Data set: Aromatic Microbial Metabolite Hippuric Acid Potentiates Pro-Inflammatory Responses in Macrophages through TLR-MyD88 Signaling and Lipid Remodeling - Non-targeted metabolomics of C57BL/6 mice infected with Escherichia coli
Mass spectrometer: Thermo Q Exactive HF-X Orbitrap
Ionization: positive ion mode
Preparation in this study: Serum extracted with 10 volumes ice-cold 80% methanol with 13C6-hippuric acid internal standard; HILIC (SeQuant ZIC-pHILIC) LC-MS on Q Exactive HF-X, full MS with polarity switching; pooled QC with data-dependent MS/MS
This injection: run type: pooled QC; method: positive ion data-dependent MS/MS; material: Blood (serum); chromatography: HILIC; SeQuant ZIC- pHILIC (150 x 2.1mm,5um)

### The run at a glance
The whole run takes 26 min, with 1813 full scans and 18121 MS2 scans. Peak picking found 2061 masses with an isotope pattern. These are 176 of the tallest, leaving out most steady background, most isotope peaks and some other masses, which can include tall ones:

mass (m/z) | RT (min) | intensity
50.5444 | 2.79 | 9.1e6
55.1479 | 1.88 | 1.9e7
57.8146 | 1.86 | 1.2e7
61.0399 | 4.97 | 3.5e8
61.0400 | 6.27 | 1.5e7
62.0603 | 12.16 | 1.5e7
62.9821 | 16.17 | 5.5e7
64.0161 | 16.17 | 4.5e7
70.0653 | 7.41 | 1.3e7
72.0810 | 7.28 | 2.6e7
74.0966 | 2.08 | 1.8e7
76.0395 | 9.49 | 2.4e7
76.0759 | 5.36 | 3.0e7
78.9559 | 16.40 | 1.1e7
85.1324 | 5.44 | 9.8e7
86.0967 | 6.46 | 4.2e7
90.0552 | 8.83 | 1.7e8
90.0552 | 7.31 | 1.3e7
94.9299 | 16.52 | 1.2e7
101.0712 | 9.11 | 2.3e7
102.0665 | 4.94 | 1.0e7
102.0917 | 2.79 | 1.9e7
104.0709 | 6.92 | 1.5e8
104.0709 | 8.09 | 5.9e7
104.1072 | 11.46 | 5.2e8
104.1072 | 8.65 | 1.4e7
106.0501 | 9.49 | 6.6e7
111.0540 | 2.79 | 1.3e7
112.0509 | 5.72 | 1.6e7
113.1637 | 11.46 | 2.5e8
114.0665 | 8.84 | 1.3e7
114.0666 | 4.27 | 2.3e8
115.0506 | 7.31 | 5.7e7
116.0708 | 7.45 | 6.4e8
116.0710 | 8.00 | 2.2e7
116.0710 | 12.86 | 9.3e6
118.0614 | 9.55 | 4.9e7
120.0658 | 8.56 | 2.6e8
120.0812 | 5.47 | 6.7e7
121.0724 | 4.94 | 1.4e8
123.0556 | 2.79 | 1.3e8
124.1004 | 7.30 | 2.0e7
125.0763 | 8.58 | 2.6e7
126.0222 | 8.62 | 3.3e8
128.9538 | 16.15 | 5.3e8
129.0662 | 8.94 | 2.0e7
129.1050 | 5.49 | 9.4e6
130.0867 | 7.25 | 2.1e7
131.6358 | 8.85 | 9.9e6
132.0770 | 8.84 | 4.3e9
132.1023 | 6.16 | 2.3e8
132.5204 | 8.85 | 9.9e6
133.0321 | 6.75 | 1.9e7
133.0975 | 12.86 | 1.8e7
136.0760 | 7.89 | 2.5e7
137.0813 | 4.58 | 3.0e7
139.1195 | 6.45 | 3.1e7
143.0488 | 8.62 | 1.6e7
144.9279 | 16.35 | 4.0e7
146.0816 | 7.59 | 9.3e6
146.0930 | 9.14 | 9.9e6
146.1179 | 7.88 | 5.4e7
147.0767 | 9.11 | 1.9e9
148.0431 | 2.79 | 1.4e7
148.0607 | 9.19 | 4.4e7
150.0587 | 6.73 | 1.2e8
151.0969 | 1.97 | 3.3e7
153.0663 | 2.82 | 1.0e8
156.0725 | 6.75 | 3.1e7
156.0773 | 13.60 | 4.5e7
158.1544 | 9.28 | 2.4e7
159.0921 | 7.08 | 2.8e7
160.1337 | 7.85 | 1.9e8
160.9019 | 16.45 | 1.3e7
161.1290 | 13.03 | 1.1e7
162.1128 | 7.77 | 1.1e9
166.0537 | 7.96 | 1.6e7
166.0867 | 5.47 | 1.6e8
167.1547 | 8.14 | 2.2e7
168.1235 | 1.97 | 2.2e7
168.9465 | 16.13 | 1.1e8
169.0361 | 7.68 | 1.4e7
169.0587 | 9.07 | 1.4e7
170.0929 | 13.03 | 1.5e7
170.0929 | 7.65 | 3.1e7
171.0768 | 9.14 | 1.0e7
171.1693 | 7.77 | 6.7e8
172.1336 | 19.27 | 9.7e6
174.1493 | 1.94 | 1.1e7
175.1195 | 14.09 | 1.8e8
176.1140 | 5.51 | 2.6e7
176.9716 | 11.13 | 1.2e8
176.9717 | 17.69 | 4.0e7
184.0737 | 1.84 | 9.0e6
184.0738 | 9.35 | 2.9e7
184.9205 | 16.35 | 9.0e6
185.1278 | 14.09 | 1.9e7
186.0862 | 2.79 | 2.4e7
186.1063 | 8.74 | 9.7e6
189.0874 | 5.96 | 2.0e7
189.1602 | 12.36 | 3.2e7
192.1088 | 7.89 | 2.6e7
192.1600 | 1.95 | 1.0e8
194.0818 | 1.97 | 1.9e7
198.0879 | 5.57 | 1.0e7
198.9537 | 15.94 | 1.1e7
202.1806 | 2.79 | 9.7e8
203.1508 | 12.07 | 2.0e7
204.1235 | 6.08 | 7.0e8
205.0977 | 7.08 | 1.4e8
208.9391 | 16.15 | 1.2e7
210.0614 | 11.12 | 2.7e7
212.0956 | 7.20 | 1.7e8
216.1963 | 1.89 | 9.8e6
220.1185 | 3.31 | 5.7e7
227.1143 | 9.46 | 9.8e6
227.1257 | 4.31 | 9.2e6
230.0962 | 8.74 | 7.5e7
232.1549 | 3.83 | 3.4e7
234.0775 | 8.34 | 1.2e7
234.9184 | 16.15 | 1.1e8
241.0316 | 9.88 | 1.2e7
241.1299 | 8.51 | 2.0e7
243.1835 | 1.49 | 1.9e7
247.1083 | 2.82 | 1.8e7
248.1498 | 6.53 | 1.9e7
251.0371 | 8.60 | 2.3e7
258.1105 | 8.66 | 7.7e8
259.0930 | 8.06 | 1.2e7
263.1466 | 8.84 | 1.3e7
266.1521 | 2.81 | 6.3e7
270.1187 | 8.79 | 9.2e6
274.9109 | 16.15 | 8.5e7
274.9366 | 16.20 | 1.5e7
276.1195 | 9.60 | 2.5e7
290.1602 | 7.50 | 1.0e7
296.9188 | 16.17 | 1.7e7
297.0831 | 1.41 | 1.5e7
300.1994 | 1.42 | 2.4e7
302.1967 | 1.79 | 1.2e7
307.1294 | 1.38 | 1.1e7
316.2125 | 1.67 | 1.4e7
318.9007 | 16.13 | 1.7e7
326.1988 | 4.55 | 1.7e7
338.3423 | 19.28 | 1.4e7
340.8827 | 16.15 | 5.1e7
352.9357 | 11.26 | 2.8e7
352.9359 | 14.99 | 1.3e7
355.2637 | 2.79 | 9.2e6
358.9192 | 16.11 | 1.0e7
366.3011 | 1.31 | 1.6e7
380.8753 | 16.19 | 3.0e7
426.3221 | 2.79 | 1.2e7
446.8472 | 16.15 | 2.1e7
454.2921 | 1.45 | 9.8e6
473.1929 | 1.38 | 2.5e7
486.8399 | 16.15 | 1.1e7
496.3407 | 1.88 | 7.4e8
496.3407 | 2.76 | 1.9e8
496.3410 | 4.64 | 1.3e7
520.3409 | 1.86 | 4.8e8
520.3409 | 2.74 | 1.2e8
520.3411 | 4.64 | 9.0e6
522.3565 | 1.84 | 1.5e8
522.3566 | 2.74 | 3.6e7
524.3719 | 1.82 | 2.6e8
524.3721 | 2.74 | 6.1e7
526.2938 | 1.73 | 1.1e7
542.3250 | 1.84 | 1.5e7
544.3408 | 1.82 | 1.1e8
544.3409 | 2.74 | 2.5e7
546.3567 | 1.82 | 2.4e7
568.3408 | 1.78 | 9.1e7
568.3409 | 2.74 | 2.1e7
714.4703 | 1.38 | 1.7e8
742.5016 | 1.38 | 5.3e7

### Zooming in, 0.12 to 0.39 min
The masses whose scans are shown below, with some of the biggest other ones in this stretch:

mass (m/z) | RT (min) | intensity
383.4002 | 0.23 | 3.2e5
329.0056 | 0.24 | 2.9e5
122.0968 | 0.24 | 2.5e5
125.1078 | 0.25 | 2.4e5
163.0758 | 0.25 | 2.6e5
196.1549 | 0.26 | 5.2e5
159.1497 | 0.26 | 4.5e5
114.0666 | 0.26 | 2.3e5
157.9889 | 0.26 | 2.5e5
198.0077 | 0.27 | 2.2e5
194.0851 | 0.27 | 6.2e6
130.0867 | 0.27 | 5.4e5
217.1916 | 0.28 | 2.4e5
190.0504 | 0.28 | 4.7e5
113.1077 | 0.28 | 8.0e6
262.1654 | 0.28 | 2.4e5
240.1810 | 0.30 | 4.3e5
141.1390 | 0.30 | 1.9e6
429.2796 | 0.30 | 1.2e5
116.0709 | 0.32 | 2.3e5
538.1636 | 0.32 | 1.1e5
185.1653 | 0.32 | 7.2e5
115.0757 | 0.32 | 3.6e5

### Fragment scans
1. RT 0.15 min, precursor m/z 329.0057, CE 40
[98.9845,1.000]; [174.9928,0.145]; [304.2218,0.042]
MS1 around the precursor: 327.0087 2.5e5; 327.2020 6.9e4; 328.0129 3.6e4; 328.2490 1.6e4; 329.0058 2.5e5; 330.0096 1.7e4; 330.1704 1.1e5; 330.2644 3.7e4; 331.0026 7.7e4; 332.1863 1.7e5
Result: The ion is C9H19Cl3O4P+. Estimated probability 0.96. Likely class: Organic phosphoric acids and derivatives. The selected precursor is its M+2 isotope peak.

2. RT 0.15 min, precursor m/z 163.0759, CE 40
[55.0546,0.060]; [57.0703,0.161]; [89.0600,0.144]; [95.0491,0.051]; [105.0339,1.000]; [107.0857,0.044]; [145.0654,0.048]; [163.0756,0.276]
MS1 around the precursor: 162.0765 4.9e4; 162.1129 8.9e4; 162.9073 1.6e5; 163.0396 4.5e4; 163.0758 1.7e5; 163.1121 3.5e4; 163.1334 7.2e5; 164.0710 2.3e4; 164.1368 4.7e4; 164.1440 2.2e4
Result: The ion is C10H11O2+. Estimated probability 1.00.
Chance of each structure for C10H10O2 [M+H]+: Benzoylacetone, CC(=O)CC(=O)c1ccccc1 0.48; Allyl benzoate, C=CCOC(=O)c1ccccc1 0.10; other 0.42

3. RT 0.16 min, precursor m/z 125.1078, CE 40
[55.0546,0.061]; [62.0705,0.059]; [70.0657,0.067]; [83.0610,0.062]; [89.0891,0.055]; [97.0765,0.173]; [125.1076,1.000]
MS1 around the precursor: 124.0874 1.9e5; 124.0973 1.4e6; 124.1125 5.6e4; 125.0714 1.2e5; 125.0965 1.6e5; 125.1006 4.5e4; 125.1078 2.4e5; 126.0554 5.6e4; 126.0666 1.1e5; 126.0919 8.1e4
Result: The ion is C7H13N2+. Estimated probability 0.96.

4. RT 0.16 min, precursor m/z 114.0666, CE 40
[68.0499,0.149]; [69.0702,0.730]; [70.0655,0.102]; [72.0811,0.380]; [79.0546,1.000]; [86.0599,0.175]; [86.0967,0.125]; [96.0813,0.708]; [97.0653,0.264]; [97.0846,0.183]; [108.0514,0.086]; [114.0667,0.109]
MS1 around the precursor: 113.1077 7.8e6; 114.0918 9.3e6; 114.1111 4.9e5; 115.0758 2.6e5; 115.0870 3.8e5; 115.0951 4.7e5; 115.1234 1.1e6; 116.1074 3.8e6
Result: Best ion formula, uncertain: C4H8N3O+. The call may need more than this one scan. The spectrum may be mixed.

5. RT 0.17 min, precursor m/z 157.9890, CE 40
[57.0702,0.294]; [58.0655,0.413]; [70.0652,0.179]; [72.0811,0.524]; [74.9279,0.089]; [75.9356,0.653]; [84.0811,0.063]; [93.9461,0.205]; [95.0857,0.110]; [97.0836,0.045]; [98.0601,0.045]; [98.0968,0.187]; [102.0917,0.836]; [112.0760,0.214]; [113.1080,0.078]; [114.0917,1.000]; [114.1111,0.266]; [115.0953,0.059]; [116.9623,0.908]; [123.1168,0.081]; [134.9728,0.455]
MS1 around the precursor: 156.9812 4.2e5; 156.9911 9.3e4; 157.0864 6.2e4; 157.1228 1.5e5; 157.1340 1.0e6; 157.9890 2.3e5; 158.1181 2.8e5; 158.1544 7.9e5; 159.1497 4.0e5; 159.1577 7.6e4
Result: Not annotated. The spectrum may be mixed.

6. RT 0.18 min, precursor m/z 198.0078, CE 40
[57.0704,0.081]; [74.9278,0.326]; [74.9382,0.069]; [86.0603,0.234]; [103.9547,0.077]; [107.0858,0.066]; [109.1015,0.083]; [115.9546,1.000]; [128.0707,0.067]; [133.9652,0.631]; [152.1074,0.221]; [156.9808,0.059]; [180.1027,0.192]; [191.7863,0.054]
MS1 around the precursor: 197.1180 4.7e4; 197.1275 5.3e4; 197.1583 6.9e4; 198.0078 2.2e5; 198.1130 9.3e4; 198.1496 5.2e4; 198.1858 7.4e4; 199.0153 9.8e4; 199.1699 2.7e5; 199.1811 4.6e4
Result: Likely inorganic or metal-containing ion. Estimated probability 0.80. The spectrum may be mixed.

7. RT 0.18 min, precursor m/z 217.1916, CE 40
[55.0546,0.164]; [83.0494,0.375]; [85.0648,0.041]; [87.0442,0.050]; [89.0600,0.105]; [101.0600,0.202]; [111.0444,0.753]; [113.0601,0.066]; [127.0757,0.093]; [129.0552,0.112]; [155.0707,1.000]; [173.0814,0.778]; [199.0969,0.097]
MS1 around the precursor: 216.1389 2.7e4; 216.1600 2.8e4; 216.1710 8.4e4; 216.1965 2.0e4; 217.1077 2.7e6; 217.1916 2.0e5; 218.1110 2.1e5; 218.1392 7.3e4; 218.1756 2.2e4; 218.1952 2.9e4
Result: Fragments with one fitting formula: 101.0600 C5H9O2+, 89.0600 C4H9O2+, 55.0546 C4H7+. The spectrum may be mixed.

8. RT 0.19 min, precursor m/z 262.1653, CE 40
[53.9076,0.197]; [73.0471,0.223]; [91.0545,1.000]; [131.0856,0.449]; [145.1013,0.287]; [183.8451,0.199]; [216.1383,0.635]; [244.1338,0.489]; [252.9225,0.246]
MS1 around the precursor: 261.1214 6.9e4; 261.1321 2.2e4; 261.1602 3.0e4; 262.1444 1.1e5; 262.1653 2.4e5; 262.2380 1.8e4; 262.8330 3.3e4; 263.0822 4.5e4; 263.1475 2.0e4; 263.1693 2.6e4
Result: Unknown.

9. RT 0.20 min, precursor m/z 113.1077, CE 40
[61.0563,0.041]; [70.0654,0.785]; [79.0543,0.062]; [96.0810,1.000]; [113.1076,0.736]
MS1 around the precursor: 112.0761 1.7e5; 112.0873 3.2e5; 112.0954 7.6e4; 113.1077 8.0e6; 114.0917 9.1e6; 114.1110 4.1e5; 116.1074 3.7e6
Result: Losses from the precursor: NH3 to 96.0810. C6H13N2+; most likely C6H12N2 as [M+H]+. No structure assigned. Estimated probability 0.73.

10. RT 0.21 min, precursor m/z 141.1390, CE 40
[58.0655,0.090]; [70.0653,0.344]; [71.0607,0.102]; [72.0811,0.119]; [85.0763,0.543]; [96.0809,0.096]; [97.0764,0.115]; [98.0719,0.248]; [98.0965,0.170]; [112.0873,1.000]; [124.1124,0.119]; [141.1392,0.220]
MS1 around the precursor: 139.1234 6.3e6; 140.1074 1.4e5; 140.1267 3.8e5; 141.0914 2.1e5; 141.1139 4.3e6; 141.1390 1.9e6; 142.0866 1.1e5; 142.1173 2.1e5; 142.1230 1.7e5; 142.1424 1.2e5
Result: Losses from the precursor: C4H8 to 85.0763. C8H17N2+; most likely C8H16N2 as [M+H]+. No structure assigned. Estimated probability 0.80. The spectrum may be mixed.

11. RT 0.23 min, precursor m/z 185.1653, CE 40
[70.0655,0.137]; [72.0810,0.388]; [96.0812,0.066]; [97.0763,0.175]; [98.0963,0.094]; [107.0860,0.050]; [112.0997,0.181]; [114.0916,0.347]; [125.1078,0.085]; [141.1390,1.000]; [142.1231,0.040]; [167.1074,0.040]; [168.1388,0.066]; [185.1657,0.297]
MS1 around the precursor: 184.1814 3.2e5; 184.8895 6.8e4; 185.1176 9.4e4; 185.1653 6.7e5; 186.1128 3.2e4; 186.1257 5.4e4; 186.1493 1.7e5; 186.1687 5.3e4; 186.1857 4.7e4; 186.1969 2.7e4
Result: The ion is C10H21N2O+. Estimated probability 0.99.

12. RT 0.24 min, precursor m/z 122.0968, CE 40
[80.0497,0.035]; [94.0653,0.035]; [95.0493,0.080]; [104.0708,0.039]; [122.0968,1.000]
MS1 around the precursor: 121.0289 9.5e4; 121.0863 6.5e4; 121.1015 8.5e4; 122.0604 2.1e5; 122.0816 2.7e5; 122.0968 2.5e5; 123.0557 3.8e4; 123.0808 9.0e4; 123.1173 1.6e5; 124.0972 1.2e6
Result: Losses from the precursor: C2H4 to 94.0653, C3H6 to 80.0497. The ion is C8H12N+. The spectrum may be mixed.

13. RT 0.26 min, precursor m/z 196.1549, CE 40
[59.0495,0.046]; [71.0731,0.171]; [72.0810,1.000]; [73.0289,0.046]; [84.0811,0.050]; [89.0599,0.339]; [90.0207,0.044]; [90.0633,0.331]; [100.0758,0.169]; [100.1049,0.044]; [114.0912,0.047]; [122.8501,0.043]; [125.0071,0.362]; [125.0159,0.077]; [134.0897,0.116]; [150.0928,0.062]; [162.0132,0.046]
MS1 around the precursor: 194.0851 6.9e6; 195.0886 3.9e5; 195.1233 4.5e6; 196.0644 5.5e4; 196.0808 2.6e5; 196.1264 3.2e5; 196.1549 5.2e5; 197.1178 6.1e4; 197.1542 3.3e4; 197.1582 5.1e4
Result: Best ion formula, uncertain: C8H22NO4+. The call may need more than this one scan. Estimated probability 0.65. The spectrum may be mixed.

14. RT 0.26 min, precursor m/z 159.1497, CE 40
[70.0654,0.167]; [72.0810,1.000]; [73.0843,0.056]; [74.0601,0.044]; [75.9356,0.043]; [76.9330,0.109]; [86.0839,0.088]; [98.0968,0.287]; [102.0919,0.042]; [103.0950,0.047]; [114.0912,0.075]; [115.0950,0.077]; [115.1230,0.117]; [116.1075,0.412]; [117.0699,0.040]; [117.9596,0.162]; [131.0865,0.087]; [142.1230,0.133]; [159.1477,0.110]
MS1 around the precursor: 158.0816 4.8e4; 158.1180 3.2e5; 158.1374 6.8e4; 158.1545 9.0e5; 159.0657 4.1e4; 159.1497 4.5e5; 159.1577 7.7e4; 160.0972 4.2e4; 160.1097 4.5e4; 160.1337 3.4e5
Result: C8H19N2O+; most likely C8H18N2O as [M+H]+. No structure assigned. Estimated probability 0.86.

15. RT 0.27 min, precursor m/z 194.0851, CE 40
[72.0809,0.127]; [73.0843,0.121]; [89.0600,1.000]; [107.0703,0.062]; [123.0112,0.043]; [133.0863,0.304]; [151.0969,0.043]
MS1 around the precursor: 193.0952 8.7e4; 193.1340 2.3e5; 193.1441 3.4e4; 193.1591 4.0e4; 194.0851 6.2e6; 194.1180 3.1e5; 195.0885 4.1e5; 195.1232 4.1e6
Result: Assigned ions: 133.0863 C6H13O3+, 123.0112 C3H7O3S+, 107.0703 C4H11O3+, 89.0600 C4H9O2+, 72.0809 C4H10N+. Best ion formula, uncertain: C7H16NO3S+. Estimated probability 0.73.

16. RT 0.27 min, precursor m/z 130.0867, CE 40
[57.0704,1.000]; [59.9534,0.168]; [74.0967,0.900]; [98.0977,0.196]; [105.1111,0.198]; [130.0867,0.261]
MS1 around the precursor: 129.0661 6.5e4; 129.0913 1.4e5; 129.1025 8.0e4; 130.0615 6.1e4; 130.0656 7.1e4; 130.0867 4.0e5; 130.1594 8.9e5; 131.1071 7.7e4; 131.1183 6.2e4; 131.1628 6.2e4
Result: The ion is C6H12NO2+. Estimated probability 0.95.

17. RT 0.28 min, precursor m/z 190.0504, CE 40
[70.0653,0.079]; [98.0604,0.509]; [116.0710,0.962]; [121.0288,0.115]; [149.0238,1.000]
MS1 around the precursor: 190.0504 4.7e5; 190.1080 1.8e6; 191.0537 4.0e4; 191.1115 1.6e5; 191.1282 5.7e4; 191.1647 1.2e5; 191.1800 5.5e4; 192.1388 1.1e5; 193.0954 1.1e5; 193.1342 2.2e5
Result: Best ion formula, uncertain: C10H8NO3+. The spectrum may be mixed.

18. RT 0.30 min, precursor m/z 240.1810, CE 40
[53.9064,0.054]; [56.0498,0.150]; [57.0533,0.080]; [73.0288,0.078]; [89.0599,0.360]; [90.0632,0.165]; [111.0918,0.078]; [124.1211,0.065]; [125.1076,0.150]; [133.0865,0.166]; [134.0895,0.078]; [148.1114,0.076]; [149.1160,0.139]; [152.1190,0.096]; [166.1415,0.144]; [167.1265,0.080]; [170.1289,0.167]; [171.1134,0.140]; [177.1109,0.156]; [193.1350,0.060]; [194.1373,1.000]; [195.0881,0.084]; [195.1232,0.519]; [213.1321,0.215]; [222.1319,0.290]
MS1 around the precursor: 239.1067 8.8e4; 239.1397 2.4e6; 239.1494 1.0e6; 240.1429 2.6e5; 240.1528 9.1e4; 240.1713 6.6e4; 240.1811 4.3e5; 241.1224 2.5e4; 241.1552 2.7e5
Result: Losses from the precursor: C2H7N to 195.1232. Best ion formula, uncertain: C10H26NO5+. The call may need more than this one scan. The spectrum may be mixed.

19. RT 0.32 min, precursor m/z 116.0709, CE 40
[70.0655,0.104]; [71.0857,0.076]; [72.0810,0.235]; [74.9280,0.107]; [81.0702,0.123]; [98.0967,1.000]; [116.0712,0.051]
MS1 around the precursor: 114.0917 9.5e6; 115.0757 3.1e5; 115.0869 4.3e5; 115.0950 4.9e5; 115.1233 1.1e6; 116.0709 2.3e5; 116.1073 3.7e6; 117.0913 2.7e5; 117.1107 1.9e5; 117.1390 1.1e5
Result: C5H10NO2+; most likely C5H9NO2 as [M+H]+. No structure assigned. Much of the strong signal is not assigned to this ion. The spectrum may be mixed.

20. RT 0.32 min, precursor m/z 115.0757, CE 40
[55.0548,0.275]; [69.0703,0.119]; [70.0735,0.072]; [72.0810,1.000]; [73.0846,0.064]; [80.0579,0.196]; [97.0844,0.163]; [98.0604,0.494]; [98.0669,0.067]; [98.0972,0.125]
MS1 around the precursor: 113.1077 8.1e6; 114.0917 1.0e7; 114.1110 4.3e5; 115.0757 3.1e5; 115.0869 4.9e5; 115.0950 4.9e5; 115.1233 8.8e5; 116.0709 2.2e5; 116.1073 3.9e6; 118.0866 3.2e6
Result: C6H11O2+; most likely C6H10O2 as [M+H]+. No structure assigned. The spectrum may be mixed.

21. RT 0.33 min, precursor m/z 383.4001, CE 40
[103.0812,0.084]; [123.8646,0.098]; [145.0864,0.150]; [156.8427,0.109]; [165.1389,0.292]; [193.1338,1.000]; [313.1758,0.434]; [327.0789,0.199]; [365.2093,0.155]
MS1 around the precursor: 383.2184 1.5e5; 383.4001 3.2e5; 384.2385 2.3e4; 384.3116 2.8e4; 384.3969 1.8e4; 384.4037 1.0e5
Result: Fragments with one fitting formula: 165.1389 C10H17N2+, 145.0864 C7H13O3+.

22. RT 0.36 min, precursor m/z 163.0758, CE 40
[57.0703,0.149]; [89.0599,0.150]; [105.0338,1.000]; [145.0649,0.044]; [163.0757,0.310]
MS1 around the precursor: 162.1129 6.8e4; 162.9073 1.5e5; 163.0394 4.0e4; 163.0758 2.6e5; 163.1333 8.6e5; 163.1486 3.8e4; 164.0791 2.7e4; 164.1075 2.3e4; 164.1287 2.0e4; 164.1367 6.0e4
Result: The ion is C10H11O2+. Estimated probability 1.00.
Chance of each structure for C10H10O2 [M+H]+: Benzoylacetone, CC(=O)CC(=O)c1ccccc1 0.48; Allyl benzoate, C=CCOC(=O)c1ccccc1 0.10; other 0.42

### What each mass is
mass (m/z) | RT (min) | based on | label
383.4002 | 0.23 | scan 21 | unknown
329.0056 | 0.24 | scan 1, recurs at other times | perhaps an isotope peak of C9H19Cl3O4P+ (perhaps background, or a peak's tail)
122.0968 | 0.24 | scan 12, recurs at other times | probably C8H12N+ (the spectrum may be mixed) (perhaps background, or a peak's tail)
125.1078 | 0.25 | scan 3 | C7H13N2+
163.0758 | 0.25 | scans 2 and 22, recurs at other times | C10H11O2+ (perhaps background, or a peak's tail)
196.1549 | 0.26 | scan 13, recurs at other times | tentatively C8H22NO4+ (the spectrum may be mixed) (perhaps background, or a peak's tail)
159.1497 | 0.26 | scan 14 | probably C8H18N2O [M+H]+
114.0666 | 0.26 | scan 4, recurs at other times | tentatively C4H8N3O+ (the spectrum may be mixed) (perhaps background, or a peak's tail)
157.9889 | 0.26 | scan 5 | unknown
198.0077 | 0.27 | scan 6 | probably an inorganic or metal-containing ion
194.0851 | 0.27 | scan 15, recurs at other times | tentatively C7H16NO3S+ (perhaps background, or a peak's tail)
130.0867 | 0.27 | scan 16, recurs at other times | C6H12NO2+ (perhaps background, or a peak's tail)
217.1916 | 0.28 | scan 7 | unknown
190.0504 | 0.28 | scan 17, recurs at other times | tentatively C10H8NO3+ (the spectrum may be mixed) (perhaps background, or a peak's tail)
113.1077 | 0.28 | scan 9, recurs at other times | probably C6H12N2 [M+H]+ (perhaps background, or a peak's tail)
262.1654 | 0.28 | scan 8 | unknown
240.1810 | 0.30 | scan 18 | tentatively C10H26NO5+ (the spectrum may be mixed)
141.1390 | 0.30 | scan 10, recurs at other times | probably C8H16N2 [M+H]+ (the spectrum may be mixed) (perhaps background, or a peak's tail)
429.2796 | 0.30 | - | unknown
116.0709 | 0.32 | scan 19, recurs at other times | probably C5H9NO2 [M+H]+ (the spectrum may be mixed) (perhaps background, or a peak's tail)
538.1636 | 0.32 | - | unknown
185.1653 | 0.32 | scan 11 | C10H21N2O+
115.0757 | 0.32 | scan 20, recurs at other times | probably C6H10O2 [M+H]+ (the spectrum may be mixed) (perhaps background, or a peak's tail)